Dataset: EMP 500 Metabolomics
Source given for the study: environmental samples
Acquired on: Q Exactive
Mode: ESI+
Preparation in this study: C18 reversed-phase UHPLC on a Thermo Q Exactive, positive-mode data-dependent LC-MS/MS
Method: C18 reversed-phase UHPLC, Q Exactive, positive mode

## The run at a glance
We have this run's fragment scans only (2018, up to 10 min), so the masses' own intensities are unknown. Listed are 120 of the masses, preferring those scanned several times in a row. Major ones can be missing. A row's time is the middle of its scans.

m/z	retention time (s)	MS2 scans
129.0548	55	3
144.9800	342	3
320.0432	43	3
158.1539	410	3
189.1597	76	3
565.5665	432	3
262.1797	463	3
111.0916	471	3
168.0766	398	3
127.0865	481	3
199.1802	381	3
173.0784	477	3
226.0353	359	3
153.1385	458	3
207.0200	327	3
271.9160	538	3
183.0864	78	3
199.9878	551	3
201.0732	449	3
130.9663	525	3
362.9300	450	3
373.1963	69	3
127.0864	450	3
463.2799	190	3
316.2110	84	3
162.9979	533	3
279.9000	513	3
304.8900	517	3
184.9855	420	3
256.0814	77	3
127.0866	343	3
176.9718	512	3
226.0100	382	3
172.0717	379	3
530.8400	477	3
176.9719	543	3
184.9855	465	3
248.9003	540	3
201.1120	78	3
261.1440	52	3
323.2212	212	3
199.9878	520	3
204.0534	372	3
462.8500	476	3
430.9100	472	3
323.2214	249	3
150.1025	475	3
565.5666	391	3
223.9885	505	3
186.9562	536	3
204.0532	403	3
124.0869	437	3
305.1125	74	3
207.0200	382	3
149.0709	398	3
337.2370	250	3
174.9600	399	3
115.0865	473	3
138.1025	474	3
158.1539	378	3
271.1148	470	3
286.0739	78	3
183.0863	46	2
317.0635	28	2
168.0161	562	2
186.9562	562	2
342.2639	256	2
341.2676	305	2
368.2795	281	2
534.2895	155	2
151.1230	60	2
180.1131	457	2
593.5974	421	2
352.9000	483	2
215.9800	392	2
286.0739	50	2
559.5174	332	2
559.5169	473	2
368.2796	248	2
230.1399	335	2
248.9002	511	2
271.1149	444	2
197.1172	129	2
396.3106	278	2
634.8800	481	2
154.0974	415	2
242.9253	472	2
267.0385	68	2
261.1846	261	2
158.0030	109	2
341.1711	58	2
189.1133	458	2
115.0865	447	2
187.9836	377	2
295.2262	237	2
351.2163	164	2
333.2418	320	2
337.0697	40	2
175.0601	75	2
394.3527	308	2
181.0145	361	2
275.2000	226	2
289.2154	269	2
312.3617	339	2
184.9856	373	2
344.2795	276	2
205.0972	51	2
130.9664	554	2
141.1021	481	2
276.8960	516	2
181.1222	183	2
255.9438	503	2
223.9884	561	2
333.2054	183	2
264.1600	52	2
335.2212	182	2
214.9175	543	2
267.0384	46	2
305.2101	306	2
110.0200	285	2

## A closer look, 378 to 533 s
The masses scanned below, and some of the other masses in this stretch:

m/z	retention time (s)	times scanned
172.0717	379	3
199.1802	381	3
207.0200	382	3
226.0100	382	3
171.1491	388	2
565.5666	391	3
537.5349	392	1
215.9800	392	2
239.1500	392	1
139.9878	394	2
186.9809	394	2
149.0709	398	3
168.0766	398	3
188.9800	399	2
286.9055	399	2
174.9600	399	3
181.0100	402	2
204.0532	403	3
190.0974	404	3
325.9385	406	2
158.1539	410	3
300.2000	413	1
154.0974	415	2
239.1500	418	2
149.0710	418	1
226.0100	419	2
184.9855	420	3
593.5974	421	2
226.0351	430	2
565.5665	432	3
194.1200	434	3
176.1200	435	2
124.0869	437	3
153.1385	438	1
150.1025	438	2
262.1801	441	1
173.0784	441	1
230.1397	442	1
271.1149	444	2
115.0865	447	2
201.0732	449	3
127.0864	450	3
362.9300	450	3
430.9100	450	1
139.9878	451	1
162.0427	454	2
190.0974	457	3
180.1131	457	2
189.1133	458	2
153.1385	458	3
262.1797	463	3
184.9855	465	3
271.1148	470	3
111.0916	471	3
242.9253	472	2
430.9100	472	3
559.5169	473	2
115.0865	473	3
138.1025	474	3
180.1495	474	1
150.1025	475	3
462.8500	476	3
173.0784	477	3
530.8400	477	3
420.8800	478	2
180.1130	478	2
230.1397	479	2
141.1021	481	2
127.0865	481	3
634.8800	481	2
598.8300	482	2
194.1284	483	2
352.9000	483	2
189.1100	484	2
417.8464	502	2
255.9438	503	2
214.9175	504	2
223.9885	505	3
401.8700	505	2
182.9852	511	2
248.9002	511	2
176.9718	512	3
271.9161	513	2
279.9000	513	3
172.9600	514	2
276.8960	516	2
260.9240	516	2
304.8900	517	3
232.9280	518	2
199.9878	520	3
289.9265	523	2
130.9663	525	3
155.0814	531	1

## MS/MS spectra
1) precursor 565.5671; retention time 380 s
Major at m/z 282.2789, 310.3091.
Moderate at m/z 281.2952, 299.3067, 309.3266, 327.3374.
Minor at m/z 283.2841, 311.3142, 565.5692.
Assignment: [M+H]+ of C36H72N2O2; probably N-[2-(hexadecanoylamino)ethyl]octadecanamide, CCCCCCCCCCCCCCCCCC(=O)NCCNC(=O)CCCCCCCCCCCCCCC or a near isomer. Class: Fatty Acyls.
Annotated peaks: 281.2952 C18H37N2+; 282.2789 C18H36NO+; 299.3067 C18H39N2O+; 309.3266 C20H41N2+; 310.3091 C20H40NO+; 327.3374 C20H43N2O+; 565.5692 precursor

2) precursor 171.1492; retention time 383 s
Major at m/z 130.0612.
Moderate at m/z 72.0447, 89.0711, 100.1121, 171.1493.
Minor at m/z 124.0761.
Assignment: Ion C9H19N2O+, likely [M+H]+ of C9H18N2O; structure open. Much of the strong signal is not assigned to this ion.

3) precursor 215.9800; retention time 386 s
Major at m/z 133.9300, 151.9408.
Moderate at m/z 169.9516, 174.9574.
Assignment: Likely inorganic or metal-containing ion.

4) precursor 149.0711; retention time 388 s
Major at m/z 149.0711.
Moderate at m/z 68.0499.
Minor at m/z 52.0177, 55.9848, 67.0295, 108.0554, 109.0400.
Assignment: Ion C8H9N2O+, likely [M+H]+ of C8H8N2O; structure open.
Annotated peaks: 52.0177 C3H2N+ loss of C5H7NO; 67.0295 C3H3N2+ loss of C5H6O; 68.0499 C4H6N+ loss of C4H3NO; 109.0400 C5H5N2O+ loss of C3H4; 149.0711 precursor

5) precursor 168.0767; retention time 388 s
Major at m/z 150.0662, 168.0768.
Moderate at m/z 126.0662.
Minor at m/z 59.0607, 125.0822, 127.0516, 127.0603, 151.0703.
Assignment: Ion C7H10N3O2+, likely [M+H]+ of C7H9N3O2; structure open.
Ranked candidates for C7H9N3O2 [M+H]+: N-(6-methoxypyrimidin-4-yl)acetamide, COc1cc(NC(C)=O)ncn1, p=6%; CC(=O)c1c(N)nc(C)[nH]c1=O (in silico), p=4%; N-(2-methyl-6-oxo-1H-pyrimidin-4-yl)acetamide, CC(=O)Nc1cc(=O)[nH]c(C)n1 (in silico), p=3%; something else, p=87%
Annotated peaks: 59.0607 C2H7N2+; 126.0662 C5H8N3O+ loss of C2H2O; 150.0662 C7H8N3O+ loss of H2O; 168.0768 precursor

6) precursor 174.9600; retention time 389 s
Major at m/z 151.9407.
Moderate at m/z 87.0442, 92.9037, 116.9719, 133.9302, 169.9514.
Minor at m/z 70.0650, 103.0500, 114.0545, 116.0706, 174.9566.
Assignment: Likely inorganic or metal-containing ion.

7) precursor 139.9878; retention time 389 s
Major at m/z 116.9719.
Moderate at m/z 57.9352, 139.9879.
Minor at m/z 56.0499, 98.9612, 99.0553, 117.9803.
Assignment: Likely inorganic or metal-containing ion. A better scan would help confirm this.

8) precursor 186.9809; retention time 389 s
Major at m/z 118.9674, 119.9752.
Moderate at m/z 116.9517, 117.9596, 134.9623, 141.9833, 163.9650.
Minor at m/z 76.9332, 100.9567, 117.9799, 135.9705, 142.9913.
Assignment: Likely inorganic or metal-containing ion.

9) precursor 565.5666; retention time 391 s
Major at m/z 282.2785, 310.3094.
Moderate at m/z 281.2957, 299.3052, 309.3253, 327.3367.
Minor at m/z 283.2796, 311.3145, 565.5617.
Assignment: [M+H]+ of C36H72N2O2; probably N-[2-(hexadecanoylamino)ethyl]octadecanamide, CCCCCCCCCCCCCCCCCC(=O)NCCNC(=O)CCCCCCCCCCCCCCC or a near isomer. Class: Fatty Acyls.
Annotated peaks: 281.2957 C18H37N2+; 282.2785 C18H36NO+; 299.3052 C18H39N2O+; 309.3253 C20H41N2+; 310.3094 C20H40NO+; 327.3367 C20H43N2O+; 565.5617 precursor

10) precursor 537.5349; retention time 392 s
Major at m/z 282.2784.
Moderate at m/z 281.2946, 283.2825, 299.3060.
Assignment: Tentatively N-[2-(hexadecanoylamino)ethyl]hexadecanamide, CCCCCCCCCCCCCCCC(=O)NCCNC(=O)CCCCCCCCCCCCCCC or a related isomer (C34H68N2O2, [M+H]+). Class: Fatty Acyls.
Annotated peaks: 281.2946 C18H37N2+; 282.2784 C18H36NO+; 299.3060 C18H39N2O+

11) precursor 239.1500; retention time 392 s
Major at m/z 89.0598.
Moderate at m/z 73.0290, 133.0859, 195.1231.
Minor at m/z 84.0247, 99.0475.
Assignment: Likely pentaethylene glycol, OCCOCCOCCOCCOCCO (C10H22O6, [M+H]+). Class: Organooxygen compounds.
Ranked candidates for C10H22O6 [M+H]+: pentaethylene glycol, OCCOCCOCCOCCOCCO, p=87%; something else, p=13%
Annotated peaks: 73.0290 C3H5O2+; 89.0598 C4H9O2+ (piece *CCOCCO); 133.0859 C6H13O3+ (piece *CCOCCOCCO); 195.1231 C8H19O5+ loss of C2H4O

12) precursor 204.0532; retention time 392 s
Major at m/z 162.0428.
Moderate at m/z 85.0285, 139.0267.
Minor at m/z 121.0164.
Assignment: Ion C8H11KN3O+, likely [M+K]+ of C8H11N3O; structure open. Another ion of the same compound would help confirm this.
Annotated peaks: 121.0164 C4H6KN2+ loss of C4H5NO; 139.0267 C4H8KN2O+ loss of C4H3N; 162.0428 C6H9KN3+ loss of C2H2O

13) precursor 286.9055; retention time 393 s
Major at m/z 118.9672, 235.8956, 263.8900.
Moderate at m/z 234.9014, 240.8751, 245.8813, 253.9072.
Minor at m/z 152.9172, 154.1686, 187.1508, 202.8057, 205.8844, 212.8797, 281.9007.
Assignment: Likely inorganic or metal-containing ion.

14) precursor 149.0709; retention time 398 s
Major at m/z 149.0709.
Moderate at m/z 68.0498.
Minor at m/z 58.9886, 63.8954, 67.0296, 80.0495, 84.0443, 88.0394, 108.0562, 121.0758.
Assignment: Composition C8H9N2O+; not identified further.
Annotated peaks: 67.0296 C3H3N2+ loss of C5H6O; 68.0498 C4H6N+ loss of C4H3NO; 80.0495 C5H6N+ loss of C3H3NO; 84.0443 C4H6NO+ loss of C4H3N; 108.0562 C7H8O+•; 121.0758 C7H9N2+ loss of CO; 149.0709 precursor

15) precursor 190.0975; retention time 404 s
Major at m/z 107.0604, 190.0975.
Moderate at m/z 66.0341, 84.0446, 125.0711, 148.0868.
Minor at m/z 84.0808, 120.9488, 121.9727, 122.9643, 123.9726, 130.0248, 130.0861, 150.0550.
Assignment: Ion C10H12N3O+, likely [M+H]+ of C10H11N3O; structure open.
Ranked candidates for C10H11N3O [M+H]+: Cc1cc(C)n2c(=O)cc(C)nc2n1 (in silico), p=20%; something else, p=80%
Annotated peaks: 66.0341 C4H4N+; 84.0446 C4H6NO+; 107.0604 C6H7N2+ loss of C4H5NO; 125.0711 C6H9N2O+ loss of C4H3N; 148.0868 C8H10N3+ loss of C2H2O; 190.0975 precursor

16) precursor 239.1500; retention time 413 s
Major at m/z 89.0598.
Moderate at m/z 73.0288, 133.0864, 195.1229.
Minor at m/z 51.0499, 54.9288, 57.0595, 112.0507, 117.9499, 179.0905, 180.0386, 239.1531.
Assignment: Likely pentaethylene glycol, OCCOCCOCCOCCOCCO (C10H22O6, [M+H]+). Class: Organooxygen compounds.
Ranked candidates for C10H22O6 [M+H]+: pentaethylene glycol, OCCOCCOCCOCCOCCO, p=86%; something else, p=14%
Annotated peaks: 73.0288 C3H5O2+; 89.0598 C4H9O2+ (piece *CCOCCO); 133.0864 C6H13O3+ (piece *CCOCCOCCO); 179.0905 C7H15O5+ loss of C3H8O; 195.1229 C8H19O5+ loss of C2H4O

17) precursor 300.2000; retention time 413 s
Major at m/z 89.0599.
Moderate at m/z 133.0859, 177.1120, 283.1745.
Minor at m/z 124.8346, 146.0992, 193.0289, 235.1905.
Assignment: C12H26O7, seen as [M+NH4]+; assigned to Hexaethylene glycol, OCCOCCOCCOCCOCCOCCO. Class: Organooxygen compounds.
Ranked candidates for C12H26O7 [M+NH4]+: Hexaethylene glycol, OCCOCCOCCOCCOCCOCCO, p=92%; something else, p=8%
Annotated peaks: 89.0599 C4H9O2+ (piece *CCOCCO); 133.0859 C6H13O3+ (piece *CCOCCOCCO); 283.1745 C12H27O7+ loss of NH3

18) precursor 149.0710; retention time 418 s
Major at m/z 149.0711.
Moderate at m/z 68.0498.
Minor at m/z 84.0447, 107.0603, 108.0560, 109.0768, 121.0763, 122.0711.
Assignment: Composition C8H9N2O+; not identified further.
Annotated peaks: 68.0498 C4H6N+ loss of C4H3NO; 84.0447 C4H6NO+ loss of C4H3N; 107.0603 C6H7N2+ loss of C2H2O; 108.0560 C7H8O+•; 121.0763 C7H9N2+ loss of CO; 149.0711 precursor

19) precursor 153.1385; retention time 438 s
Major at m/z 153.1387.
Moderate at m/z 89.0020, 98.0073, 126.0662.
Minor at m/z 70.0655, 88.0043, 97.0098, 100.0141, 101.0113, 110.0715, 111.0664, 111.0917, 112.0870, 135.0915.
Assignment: Best ion formula, uncertain: C9H17N2+. A better scan would help confirm this.

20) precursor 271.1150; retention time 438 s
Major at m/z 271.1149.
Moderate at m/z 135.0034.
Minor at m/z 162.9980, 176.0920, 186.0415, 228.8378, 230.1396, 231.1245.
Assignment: Likely inorganic or metal-containing ion. A better scan would help confirm this.

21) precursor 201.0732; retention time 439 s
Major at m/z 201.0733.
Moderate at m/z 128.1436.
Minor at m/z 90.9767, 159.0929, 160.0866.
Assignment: Best ion formula, uncertain: C8H10N4NaO+. Another ion of the same compound would help confirm this.

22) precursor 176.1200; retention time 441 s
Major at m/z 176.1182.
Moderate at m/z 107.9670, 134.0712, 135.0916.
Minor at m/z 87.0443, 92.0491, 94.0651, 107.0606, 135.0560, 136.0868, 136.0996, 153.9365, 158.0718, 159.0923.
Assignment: Best ion formula, uncertain: C10H14N3+.
Annotated peaks: 92.0491 C6H6N+ loss of C4H8N2; 94.0651 C6H8N+ loss of C4H6N2; 107.0606 C6H7N2+ loss of C4H7N; 134.0712 C7H8N3+ loss of C3H6; 135.0916 C8H11N2+ loss of C2H3N; 136.0868 C7H10N3+ loss of C3H4; 136.0996 C8H12N2+•; 159.0923 C10H11N2+ loss of NH3; 176.1182 precursor

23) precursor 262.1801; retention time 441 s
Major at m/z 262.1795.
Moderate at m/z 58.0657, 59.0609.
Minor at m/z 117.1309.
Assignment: Best ion formula, uncertain: C16H24NO2+. A better scan would help confirm this.

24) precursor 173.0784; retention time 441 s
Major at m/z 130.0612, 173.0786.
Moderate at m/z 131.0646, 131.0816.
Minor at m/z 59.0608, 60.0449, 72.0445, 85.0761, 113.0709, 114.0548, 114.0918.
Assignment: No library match. No formula scored well. Low-mass fragments fit 131.0816 C5H11N2O2+.

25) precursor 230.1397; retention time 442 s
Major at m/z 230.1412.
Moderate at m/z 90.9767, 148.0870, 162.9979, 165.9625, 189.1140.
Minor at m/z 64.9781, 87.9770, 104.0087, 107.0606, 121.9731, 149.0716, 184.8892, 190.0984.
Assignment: Best ion formula, uncertain: C12H16N5+. A better scan would help confirm this.

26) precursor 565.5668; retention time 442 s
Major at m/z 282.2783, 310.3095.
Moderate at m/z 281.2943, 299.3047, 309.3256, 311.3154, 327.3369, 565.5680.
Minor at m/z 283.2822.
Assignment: [M+H]+ of C36H72N2O2; probably N-[2-(hexadecanoylamino)ethyl]octadecanamide, CCCCCCCCCCCCCCCCCC(=O)NCCNC(=O)CCCCCCCCCCCCCCC or a near isomer. Class: Fatty Acyls.
Annotated peaks: 281.2943 C18H37N2+; 282.2783 C18H36NO+; 299.3047 C18H39N2O+; 309.3256 C20H41N2+; 310.3095 C20H40NO+; 327.3369 C20H43N2O+; 565.5680 precursor

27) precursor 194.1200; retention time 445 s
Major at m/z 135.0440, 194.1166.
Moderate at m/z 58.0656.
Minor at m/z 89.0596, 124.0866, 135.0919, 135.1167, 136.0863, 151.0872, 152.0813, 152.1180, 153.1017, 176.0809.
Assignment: Ion C11H16NO2+, likely [M+H]+ of C11H15NO2; structure open.
Annotated peaks: 58.0656 C3H8N+; 135.0440 C8H7O2+ loss of C3H9N; 135.1167 C10H15+ loss of CHNO2; 194.1166 precursor

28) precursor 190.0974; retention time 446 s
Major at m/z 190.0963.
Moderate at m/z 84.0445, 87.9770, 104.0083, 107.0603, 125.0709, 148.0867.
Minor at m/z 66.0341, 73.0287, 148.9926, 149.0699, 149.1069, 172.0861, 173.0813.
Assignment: Best ion formula, uncertain: C10H12N3O+.

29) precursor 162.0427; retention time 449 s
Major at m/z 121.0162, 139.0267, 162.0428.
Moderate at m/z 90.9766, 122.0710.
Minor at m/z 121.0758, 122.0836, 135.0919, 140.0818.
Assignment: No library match. No formula scored well.

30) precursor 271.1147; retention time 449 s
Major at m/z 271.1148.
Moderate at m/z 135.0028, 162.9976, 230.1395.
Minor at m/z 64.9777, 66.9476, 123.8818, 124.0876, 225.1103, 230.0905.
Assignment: Likely inorganic or metal-containing ion. A better scan would help confirm this.

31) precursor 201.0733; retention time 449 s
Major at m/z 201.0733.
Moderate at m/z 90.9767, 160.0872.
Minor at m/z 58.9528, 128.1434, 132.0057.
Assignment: Best ion formula, uncertain: C8H10N4NaO+. Another ion of the same compound would help confirm this.

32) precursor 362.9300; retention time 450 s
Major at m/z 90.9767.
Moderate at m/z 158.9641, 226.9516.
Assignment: Likely salt cluster ion.

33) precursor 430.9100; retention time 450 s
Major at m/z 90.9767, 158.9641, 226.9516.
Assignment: Likely salt cluster ion.

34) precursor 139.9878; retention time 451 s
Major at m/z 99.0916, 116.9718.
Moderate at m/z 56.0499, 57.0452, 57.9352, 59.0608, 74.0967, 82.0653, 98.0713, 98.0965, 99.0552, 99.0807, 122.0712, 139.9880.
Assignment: Probably not a sample metabolite as such: nickel adduct ion, NiC4H6N2+.

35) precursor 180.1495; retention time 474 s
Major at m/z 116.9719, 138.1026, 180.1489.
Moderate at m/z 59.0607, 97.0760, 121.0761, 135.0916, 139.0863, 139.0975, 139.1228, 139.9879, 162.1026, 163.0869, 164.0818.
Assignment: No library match. No formula scored well. Losses from the precursor: C3H6 to 138.1026, C2H7N to 135.0916, C3H9N to 121.0761. Low-mass fragments fit 139.1228 C8H15N2+, 135.0916 C8H11N2+, 121.0761 C7H9N2+, 97.0760 C5H9N2+, 59.0607 C2H7N2+.

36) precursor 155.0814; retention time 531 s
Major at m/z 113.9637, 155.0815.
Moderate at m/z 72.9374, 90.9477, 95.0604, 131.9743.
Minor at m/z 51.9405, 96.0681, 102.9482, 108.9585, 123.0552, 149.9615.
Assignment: Likely inorganic or metal-containing ion.

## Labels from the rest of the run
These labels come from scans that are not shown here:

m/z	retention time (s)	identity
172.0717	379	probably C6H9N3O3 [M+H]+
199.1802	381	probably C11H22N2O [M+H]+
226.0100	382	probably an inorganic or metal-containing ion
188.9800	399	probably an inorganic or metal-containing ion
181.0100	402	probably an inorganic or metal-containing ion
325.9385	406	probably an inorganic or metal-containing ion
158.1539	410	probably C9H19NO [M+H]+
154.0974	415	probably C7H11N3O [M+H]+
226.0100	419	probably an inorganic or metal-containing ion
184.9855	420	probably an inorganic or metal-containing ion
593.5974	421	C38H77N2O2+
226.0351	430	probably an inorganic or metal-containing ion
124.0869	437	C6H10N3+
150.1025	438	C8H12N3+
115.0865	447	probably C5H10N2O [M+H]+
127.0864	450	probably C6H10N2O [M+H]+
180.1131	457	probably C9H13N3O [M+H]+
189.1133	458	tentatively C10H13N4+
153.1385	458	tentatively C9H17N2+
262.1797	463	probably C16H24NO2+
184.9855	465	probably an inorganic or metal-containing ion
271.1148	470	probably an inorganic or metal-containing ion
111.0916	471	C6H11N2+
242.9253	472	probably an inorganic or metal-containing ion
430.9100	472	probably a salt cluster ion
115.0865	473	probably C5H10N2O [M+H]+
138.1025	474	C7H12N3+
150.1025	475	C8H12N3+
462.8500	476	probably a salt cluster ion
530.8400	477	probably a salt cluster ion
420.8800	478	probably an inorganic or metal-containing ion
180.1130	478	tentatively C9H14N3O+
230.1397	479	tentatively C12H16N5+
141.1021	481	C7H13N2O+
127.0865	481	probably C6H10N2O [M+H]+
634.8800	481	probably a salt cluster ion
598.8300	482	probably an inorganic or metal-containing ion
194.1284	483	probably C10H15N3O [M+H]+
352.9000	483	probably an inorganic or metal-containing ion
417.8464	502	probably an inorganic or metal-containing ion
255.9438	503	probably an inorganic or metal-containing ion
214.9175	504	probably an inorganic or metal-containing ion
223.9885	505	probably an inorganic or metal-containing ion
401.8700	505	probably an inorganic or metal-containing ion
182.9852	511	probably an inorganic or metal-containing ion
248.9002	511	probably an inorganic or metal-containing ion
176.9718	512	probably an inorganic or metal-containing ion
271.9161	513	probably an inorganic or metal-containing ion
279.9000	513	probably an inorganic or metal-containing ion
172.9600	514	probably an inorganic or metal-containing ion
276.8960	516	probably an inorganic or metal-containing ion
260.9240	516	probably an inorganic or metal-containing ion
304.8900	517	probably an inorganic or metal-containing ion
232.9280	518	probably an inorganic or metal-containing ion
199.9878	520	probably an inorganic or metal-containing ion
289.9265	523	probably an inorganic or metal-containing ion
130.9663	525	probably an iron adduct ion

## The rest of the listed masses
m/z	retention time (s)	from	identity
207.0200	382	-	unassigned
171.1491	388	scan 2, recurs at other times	probably C9H18N2O [M+H]+ (the spectrum may be mixed) (perhaps background, or a peak's tail)
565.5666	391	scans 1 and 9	likely N-[2-(hexadecanoylamino)ethyl]octadecanamide or an isomer, C36H72N2O2 [M+H]+, usually a lab contaminant
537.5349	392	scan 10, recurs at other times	tentatively N-[2-(hexadecanoylamino)ethyl]hexadecanamide or an isomer, C34H68N2O2 [M+H]+, usually a lab contaminant (perhaps background, or a peak's tail)
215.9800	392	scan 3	probably an inorganic or metal-containing ion
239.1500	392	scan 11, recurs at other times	likely pentaethylene glycol, C10H22O6 [M+H]+, usually a lab contaminant (perhaps background, or a peak's tail)
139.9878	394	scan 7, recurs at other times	probably an inorganic or metal-containing ion (perhaps background, or a peak's tail)
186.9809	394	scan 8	probably an inorganic or metal-containing ion
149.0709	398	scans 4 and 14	probably C8H8N2O [M+H]+
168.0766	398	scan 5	probably C7H9N3O2 [M+H]+
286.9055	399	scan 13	probably an inorganic or metal-containing ion
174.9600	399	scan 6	probably an inorganic or metal-containing ion
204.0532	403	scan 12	probably C8H11N3O [M+K]+
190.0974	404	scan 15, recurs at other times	probably C10H11N3O [M+H]+ (perhaps background, or a peak's tail)
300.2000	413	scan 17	Hexaethylene glycol, C12H26O7 [M+NH4]+, usually a lab contaminant
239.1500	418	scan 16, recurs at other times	likely pentaethylene glycol, C10H22O6 [M+H]+, usually a lab contaminant (perhaps background, or a peak's tail)
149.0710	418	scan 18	C8H9N2O+
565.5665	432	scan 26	likely N-[2-(hexadecanoylamino)ethyl]octadecanamide or an isomer, C36H72N2O2 [M+H]+, usually a lab contaminant
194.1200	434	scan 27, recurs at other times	probably C11H15NO2 [M+H]+ (perhaps background, or a peak's tail)
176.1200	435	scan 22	tentatively C10H14N3+
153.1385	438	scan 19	tentatively C9H17N2+
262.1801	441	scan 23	tentatively C16H24NO2+
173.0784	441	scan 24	unassigned
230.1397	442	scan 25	tentatively C12H16N5+
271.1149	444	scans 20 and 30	probably an inorganic or metal-containing ion
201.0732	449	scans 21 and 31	tentatively C8H10N4NaO+
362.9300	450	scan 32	probably a salt cluster ion
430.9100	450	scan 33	probably a salt cluster ion
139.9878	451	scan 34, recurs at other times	probably a nickel adduct ion (perhaps background, or a peak's tail)
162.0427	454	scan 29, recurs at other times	unassigned (perhaps background, or a peak's tail)
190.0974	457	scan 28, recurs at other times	tentatively C10H12N3O+ (perhaps background, or a peak's tail)
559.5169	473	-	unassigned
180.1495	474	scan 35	unassigned
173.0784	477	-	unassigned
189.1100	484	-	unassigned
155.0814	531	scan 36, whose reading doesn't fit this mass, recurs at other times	unassigned (perhaps background, or a peak's tail)